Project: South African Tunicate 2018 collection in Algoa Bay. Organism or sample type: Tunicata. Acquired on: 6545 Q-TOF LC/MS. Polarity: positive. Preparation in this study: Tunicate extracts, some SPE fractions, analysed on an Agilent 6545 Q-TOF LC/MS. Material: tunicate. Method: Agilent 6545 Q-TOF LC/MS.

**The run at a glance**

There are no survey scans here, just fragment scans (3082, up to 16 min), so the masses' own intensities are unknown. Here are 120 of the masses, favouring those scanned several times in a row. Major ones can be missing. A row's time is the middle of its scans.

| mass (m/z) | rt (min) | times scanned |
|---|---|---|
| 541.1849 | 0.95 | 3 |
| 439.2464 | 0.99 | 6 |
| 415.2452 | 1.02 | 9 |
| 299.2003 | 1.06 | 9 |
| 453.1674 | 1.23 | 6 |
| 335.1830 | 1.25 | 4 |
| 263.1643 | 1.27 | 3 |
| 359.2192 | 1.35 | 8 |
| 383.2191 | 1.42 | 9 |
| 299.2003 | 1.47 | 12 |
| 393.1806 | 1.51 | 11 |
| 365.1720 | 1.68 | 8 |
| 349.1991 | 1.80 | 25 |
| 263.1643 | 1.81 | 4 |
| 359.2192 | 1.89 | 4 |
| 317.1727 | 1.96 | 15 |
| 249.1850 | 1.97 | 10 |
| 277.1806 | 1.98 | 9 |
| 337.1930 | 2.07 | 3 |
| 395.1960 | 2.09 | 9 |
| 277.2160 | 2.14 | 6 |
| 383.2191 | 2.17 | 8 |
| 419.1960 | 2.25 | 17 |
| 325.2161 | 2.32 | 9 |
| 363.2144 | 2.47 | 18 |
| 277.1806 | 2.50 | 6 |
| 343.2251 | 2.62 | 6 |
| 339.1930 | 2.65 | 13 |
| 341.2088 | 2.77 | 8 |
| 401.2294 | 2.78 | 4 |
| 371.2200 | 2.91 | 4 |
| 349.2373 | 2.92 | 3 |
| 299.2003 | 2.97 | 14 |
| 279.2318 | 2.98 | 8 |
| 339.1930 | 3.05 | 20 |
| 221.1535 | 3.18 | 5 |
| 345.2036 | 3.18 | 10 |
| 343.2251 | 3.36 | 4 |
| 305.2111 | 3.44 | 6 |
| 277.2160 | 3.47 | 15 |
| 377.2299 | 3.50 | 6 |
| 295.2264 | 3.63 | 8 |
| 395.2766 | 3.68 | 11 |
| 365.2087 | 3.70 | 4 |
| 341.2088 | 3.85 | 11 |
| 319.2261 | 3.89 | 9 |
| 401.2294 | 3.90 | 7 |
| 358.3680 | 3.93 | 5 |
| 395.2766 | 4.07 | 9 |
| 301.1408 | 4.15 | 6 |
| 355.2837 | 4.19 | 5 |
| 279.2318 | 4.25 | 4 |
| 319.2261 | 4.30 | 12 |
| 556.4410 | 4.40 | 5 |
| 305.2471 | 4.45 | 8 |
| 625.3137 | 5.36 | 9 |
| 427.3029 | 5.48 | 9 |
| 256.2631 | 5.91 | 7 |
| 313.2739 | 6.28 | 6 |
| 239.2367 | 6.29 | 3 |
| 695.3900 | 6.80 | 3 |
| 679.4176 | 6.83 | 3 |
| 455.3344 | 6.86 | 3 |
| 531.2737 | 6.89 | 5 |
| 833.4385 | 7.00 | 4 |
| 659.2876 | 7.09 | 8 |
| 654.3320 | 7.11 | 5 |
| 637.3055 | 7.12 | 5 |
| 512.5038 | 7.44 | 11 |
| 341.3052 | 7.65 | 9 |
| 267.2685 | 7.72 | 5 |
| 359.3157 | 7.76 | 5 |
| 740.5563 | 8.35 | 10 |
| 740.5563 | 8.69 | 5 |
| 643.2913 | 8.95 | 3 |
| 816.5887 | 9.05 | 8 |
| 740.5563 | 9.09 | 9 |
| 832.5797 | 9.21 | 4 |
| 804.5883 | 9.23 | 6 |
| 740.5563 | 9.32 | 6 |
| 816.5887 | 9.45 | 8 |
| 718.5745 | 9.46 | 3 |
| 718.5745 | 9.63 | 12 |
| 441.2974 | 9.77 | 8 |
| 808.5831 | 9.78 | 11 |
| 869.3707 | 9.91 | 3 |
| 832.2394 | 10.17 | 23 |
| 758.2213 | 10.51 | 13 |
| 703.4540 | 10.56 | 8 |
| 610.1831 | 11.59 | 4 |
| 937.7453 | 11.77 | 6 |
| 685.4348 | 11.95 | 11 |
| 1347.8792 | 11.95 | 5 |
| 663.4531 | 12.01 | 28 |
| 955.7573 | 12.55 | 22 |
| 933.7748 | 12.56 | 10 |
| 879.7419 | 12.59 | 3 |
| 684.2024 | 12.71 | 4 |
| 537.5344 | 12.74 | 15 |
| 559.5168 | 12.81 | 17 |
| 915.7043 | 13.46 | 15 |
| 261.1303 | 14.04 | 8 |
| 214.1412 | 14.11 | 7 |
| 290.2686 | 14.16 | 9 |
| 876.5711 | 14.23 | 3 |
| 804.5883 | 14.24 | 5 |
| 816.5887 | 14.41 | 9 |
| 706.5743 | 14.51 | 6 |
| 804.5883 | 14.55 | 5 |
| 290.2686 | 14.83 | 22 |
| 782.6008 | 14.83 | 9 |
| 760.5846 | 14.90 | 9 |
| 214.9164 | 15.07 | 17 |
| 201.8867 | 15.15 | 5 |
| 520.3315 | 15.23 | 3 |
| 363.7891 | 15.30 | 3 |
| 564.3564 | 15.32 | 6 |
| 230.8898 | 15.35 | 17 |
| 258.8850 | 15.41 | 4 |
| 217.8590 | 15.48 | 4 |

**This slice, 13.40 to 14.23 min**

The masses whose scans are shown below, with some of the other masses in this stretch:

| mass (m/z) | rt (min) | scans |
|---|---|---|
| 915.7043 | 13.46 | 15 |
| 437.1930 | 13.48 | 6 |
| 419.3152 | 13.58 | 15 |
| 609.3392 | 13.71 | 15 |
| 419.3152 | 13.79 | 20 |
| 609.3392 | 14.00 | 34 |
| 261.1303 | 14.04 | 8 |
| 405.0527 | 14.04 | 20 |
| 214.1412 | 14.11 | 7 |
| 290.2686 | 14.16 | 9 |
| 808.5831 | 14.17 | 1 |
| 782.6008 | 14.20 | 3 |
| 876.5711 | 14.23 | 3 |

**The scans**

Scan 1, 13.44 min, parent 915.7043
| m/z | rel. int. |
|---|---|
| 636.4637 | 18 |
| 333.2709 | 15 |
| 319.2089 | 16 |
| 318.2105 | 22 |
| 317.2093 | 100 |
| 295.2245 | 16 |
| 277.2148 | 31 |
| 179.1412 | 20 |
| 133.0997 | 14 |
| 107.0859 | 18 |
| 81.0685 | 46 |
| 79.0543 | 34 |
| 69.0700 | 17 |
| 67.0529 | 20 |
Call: Fragments with one fitting formula: 107.0859 C8H11+, 79.0543 C6H7+, 69.0700 C5H9+.

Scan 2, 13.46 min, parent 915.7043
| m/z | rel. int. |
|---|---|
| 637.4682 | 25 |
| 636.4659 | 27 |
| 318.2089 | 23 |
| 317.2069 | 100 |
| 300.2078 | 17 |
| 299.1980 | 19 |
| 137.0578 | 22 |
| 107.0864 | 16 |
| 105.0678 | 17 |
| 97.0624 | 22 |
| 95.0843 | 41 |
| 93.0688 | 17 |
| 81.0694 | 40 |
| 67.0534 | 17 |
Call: Fragments with one fitting formula: 107.0864 C8H11+, 81.0694 C6H9+, 67.0534 C5H7+.

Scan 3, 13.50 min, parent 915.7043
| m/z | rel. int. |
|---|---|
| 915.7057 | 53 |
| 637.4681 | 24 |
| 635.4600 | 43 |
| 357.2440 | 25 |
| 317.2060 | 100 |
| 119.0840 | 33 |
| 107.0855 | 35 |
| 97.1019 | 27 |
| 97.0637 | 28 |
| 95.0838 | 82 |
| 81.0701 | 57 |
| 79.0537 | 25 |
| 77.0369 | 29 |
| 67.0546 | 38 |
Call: Fragments with one fitting formula: 107.0855 C8H11+, 97.1019 C7H13+, 81.0701 C6H9+, 79.0537 C6H7+, 67.0546 C5H7+.

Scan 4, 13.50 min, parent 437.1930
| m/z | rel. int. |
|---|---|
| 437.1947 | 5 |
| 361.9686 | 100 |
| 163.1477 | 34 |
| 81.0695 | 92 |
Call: Best ion formula, uncertain: C24H30NaO6+. This scan alone may not settle the call.
Structure candidates for C24H30O6 [M+Na]+, most likely first:
Eplerenone, COC(=O)C1CC2=CC(=O)CCC2(C)C23OC2CC2(C)C(CCC24CCC(=O)O4)C13: 0.10
not listed: 0.90
Assigned peaks:
81.0695 C6H9+
163.1477 C12H19+
437.1947 C24H30NaO6+ (precursor)

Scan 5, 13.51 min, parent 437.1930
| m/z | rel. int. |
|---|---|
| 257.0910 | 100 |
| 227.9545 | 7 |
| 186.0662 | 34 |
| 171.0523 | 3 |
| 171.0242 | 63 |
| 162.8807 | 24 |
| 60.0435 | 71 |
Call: Best ion formula, uncertain: C24H30NaO6+. This scan alone may not settle the call. Some main peaks are unassigned, so the spectrum may be mixed.

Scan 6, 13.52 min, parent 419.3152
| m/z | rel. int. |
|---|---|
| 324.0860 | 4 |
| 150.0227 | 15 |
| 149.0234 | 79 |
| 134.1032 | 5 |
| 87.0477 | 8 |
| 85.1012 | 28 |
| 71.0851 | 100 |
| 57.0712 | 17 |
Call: Formula candidates: C26H43O4+, score 0.61. Top candidate: [M+H]+ of C26H42O4. Assuming C26H43O4+: peaks explained: 149.0234 C8H5O3+, 85.1012 C6H13+, 71.0851 C5H11+. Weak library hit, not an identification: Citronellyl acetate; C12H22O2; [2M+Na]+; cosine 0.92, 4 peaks.

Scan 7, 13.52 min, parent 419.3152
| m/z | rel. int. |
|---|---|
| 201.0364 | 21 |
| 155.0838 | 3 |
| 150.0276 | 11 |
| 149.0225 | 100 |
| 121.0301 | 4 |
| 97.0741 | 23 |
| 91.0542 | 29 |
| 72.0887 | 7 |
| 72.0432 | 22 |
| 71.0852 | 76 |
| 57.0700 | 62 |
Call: [M+H]+ of C26H42O4; a weak lead is Diisononyl phthalate, CC(C)CCCCCCOC(=O)c1ccccc1C(=O)OCCCCCCC(C)C or something close to it.
Assigned peaks:
57.0700 C4H9+
71.0852 C5H11+
91.0542 C7H7+
149.0225 C8H5O3+

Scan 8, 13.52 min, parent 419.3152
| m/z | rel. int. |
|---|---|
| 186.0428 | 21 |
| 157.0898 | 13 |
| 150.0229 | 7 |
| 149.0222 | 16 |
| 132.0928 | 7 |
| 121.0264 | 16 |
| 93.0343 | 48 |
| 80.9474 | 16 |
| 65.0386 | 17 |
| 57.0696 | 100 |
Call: Likely formula C26H42O4 ([M+H]+, ion C26H43O4+).
Assigned peaks:
57.0696 C4H9+
65.0386 C5H5+
93.0343 C6H5O+
149.0222 C8H5O3+

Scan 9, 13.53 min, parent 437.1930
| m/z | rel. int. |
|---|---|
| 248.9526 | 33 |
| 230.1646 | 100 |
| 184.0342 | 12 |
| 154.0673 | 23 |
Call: Best ion formula, uncertain: C24H30NaO6+. This scan alone may not settle the call.

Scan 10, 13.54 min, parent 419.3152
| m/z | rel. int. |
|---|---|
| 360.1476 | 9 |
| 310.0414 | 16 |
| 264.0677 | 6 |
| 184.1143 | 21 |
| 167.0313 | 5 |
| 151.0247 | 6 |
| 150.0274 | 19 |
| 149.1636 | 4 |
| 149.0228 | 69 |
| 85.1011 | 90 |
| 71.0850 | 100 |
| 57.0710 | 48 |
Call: Likely formula C26H42O4 ([M+H]+, ion C26H43O4+). Class: Benzene and substituted derivatives. This scan alone may not settle the call.
Assigned peaks:
71.0850 C5H11+
85.1011 C6H13+
149.0228 C8H5O3+

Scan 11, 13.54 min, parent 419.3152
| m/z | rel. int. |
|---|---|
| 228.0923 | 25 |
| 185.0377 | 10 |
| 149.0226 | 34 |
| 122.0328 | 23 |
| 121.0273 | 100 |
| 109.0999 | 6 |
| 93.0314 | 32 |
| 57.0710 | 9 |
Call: Likely formula C26H42O4 ([M+H]+, ion C26H43O4+).

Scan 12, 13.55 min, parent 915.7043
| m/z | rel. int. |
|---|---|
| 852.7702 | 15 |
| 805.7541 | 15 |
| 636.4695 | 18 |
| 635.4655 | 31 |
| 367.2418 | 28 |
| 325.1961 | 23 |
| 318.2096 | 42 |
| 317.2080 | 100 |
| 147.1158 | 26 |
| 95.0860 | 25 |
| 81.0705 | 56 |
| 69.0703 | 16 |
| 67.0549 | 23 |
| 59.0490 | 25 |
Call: Fragments with one fitting formula: 147.1158 C11H15+, 95.0860 C7H11+, 81.0705 C6H9+, 69.0703 C5H9+, 67.0549 C5H7+, 59.0490 C3H7O+.

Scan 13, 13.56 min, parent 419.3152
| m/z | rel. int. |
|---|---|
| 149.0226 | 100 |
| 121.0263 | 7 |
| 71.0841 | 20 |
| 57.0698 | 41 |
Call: Likely formula C26H42O4 ([M+H]+, ion C26H43O4+).
Assigned peaks:
57.0698 C4H9+
149.0226 C8H5O3+

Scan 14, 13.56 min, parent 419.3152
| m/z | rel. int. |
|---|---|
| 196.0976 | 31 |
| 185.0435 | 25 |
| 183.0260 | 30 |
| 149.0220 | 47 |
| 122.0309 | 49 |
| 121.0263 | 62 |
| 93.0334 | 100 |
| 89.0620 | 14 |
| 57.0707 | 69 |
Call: The ion is C26H43O4+. This scan alone may not settle the call.

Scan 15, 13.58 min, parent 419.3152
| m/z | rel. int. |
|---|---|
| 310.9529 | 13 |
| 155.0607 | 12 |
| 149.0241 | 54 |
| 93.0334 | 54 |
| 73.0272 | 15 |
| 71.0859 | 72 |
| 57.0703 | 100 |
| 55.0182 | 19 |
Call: Level 2: Diisononyl phthalate | C26H42O4 | [M+H]+ | CC(C)CCCCCCOC(=O)c1ccccc1C(=O)OCCCCCCC(C)C Stereochemistry is not determined.
Assigned peaks:
57.0703 C4H9+
71.0859 C5H11+
93.0334 C6H5O+
149.0241 C8H5O3+

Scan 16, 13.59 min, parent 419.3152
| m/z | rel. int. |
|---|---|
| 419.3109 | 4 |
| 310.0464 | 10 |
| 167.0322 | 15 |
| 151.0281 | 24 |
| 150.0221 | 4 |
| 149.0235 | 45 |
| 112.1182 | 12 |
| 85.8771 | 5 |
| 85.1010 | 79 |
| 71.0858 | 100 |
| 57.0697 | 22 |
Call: Fragments with one fitting formula: 85.1010 C6H13+, 71.0858 C5H11+, 57.0697 C4H9+. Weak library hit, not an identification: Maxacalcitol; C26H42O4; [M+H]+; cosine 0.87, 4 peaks.

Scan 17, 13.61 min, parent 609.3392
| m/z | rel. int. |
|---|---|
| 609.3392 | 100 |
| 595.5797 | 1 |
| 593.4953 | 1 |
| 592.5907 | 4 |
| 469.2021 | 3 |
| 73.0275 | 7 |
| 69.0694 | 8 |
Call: Best ion formula, uncertain: C34H50NaO8+. This scan alone may not settle the call.
Assigned peaks:
69.0694 C5H9+
73.0275 C3H5O2+
609.3392 C34H50NaO8+ (precursor)

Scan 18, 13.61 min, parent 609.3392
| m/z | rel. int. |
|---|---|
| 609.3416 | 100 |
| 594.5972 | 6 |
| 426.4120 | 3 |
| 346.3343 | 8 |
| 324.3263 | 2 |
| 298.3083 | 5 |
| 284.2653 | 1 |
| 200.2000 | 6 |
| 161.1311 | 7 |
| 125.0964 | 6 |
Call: Best ion formula, uncertain: C34H50NaO8+. This scan alone may not settle the call.

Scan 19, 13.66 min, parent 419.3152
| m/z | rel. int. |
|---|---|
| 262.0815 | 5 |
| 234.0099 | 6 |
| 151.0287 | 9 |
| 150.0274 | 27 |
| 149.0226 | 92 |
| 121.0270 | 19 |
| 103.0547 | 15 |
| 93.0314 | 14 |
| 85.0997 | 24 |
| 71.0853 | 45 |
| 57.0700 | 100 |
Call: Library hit: Diisononyl phthalate; C26H42O4; [M+H]+; CC(C)CCCCCCOC(=O)c1ccccc1C(=O)OCCCCCCC(C)C. A positional isomer or stereoisomer could give the same spectrum.
Assigned peaks:
57.0700 C4H9+
71.0853 C5H11+
149.0226 C8H5O3+

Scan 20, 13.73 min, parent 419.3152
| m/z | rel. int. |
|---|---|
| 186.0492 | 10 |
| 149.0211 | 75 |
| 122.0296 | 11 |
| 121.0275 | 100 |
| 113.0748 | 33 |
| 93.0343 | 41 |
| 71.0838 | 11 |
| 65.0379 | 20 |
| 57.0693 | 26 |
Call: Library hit: Diisononyl phthalate; C26H42O4; [M+H]+; CC(C)CCCCCCOC(=O)c1ccccc1C(=O)OCCCCCCC(C)C. Stereochemistry is not determined.
Assigned peaks:
57.0693 C4H9+
65.0379 C5H5+
93.0343 C6H5O+
121.0275 C7H5O2+

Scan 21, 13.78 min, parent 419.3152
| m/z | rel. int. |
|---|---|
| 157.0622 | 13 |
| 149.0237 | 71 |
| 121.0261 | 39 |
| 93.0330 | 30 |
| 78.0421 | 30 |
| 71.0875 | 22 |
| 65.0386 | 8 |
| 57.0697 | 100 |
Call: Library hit: Diisononyl phthalate; C26H42O4; [M+H]+; CC(C)CCCCCCOC(=O)c1ccccc1C(=O)OCCCCCCC(C)C. A positional isomer or stereoisomer could give the same spectrum.
Assigned peaks:
57.0697 C4H9+
65.0386 C5H5+
93.0330 C6H5O+
149.0237 C8H5O3+

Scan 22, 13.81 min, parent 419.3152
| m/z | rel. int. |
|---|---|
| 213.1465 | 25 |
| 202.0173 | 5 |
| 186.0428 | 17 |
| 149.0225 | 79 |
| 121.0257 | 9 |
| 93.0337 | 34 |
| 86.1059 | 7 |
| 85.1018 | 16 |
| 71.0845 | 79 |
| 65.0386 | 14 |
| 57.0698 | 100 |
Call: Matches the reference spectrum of Diisononyl phthalate. Formula C26H42O4, ion [M+H]+, structure CC(C)CCCCCCOC(=O)c1ccccc1C(=O)OCCCCCCC(C)C. Isomers are not excluded.
Assigned peaks:
57.0698 C4H9+
71.0845 C5H11+
85.1018 C6H13+
93.0337 C6H5O+
149.0225 C8H5O3+

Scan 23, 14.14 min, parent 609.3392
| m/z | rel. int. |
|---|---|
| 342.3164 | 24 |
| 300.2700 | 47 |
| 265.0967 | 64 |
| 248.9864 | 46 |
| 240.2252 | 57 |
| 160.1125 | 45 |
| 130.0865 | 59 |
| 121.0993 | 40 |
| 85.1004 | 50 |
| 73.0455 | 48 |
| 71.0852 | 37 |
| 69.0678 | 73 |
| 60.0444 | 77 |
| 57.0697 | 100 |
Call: Best ion formula, uncertain: C34H50NaO8+. This scan alone may not settle the call. Some main peaks are unassigned, so the spectrum may be mixed.

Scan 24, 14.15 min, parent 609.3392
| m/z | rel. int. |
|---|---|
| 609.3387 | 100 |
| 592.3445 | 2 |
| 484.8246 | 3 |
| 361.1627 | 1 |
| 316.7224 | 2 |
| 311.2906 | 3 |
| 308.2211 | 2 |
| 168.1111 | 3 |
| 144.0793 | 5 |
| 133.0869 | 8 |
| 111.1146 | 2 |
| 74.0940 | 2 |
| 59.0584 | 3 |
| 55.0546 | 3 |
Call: Best ion formula, uncertain: C34H50NaO8+. This scan alone may not settle the call.

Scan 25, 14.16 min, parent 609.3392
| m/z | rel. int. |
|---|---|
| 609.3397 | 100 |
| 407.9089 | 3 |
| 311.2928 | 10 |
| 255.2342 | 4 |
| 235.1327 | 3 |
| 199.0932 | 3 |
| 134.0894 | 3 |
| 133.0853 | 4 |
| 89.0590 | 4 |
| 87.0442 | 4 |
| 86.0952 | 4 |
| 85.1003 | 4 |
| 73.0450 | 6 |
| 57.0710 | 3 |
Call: Fragments with one fitting formula: 89.0590 C4H9O2+, 87.0442 C4H7O2+, 85.1003 C6H13+. Possible markers: 89.0590 (polyethylene glycol unit).

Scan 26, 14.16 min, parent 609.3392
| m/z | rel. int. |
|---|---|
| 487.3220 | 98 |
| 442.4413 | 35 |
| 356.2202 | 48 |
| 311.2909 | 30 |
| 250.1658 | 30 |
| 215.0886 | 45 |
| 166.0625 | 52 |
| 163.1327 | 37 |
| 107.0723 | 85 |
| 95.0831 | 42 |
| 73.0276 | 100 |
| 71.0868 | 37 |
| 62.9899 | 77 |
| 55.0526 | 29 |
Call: Best ion formula, uncertain: C34H50NaO8+. This scan alone may not settle the call.
Assigned peaks:
73.0276 C3H5O2+
163.1327 C8H19O3+
166.0625 C9H10O3+•
215.0886 C8H16NaO5+
356.2202 C19H32O6+•

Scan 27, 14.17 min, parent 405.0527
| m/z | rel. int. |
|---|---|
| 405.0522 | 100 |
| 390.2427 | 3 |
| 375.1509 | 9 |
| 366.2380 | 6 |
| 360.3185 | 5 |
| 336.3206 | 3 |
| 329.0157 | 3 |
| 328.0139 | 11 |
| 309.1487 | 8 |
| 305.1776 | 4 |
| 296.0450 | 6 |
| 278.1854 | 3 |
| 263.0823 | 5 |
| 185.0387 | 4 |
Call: Best ion formula, uncertain: C24H18ClS2+. This scan alone may not settle the call.

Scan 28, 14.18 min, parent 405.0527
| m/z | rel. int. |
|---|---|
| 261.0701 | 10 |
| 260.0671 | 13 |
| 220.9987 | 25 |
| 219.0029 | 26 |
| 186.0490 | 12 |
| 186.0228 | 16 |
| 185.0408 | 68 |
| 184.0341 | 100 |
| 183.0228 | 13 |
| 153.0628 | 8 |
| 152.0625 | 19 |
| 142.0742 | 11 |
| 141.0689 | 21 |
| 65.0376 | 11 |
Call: Best ion formula, uncertain: C24H18ClS2+.
Assigned peaks:
65.0376 C5H5+
141.0689 C11H9+
152.0625 C12H8+•
184.0341 C12H8S+•
186.0228 C12H7Cl+•
186.0490 C12H10S+•
219.0029 C12H8ClS+

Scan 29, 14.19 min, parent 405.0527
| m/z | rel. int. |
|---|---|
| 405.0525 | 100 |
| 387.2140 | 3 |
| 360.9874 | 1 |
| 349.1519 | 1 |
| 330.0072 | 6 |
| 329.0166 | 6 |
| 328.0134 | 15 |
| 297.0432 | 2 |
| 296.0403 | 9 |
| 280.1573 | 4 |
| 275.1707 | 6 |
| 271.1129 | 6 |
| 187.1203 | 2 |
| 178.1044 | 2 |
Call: Best ion formula, uncertain: C24H18ClS2+. This scan alone may not settle the call.
Assigned peaks:
296.0403 C18H13ClS+•
328.0134 C18H13ClS2+•
405.0525 C24H18ClS2+ (precursor)

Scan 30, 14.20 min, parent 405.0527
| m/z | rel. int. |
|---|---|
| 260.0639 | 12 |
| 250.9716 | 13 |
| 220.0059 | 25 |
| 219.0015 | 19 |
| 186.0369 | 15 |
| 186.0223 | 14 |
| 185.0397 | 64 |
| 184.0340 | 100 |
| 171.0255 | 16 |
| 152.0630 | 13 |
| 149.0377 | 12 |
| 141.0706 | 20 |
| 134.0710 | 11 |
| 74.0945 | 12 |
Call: Likely formula C24H18ClS2 ([M]+, ion C24H18ClS2+). This scan alone may not settle the call.
Assigned peaks:
141.0706 C11H9+
171.0255 C11H7S+
184.0340 C12H8S+•
186.0223 C12H7Cl+•
260.0639 C18H12S+•

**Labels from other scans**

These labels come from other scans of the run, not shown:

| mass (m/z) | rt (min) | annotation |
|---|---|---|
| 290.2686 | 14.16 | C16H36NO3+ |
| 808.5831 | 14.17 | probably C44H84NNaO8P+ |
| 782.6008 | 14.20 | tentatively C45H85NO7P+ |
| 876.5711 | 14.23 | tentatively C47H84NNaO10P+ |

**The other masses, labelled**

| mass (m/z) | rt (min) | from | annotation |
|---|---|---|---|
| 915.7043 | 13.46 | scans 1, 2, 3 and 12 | not assigned |
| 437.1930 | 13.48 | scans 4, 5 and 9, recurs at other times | tentatively C24H30NaO6+ (perhaps background, or a peak's tail) |
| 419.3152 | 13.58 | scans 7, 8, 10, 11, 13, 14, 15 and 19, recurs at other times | putatively Diisononyl phthalate or an isomer, C26H42O4 [M+H]+, usually a lab contaminant (perhaps background, or a peak's tail) |
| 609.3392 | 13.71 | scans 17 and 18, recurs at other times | tentatively C34H50NaO8+ (perhaps background, or a peak's tail) |
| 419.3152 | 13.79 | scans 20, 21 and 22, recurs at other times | putatively Diisononyl phthalate or an isomer, C26H42O4 [M+H]+, usually a lab contaminant (perhaps background, or a peak's tail) |
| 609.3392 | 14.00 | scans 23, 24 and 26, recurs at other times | tentatively C34H50NaO8+ (the spectrum may be mixed) (perhaps background, or a peak's tail) |
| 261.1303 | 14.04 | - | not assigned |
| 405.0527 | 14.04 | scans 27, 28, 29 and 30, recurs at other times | probably C24H18ClS2 [M]+ (perhaps background, or a peak's tail) |
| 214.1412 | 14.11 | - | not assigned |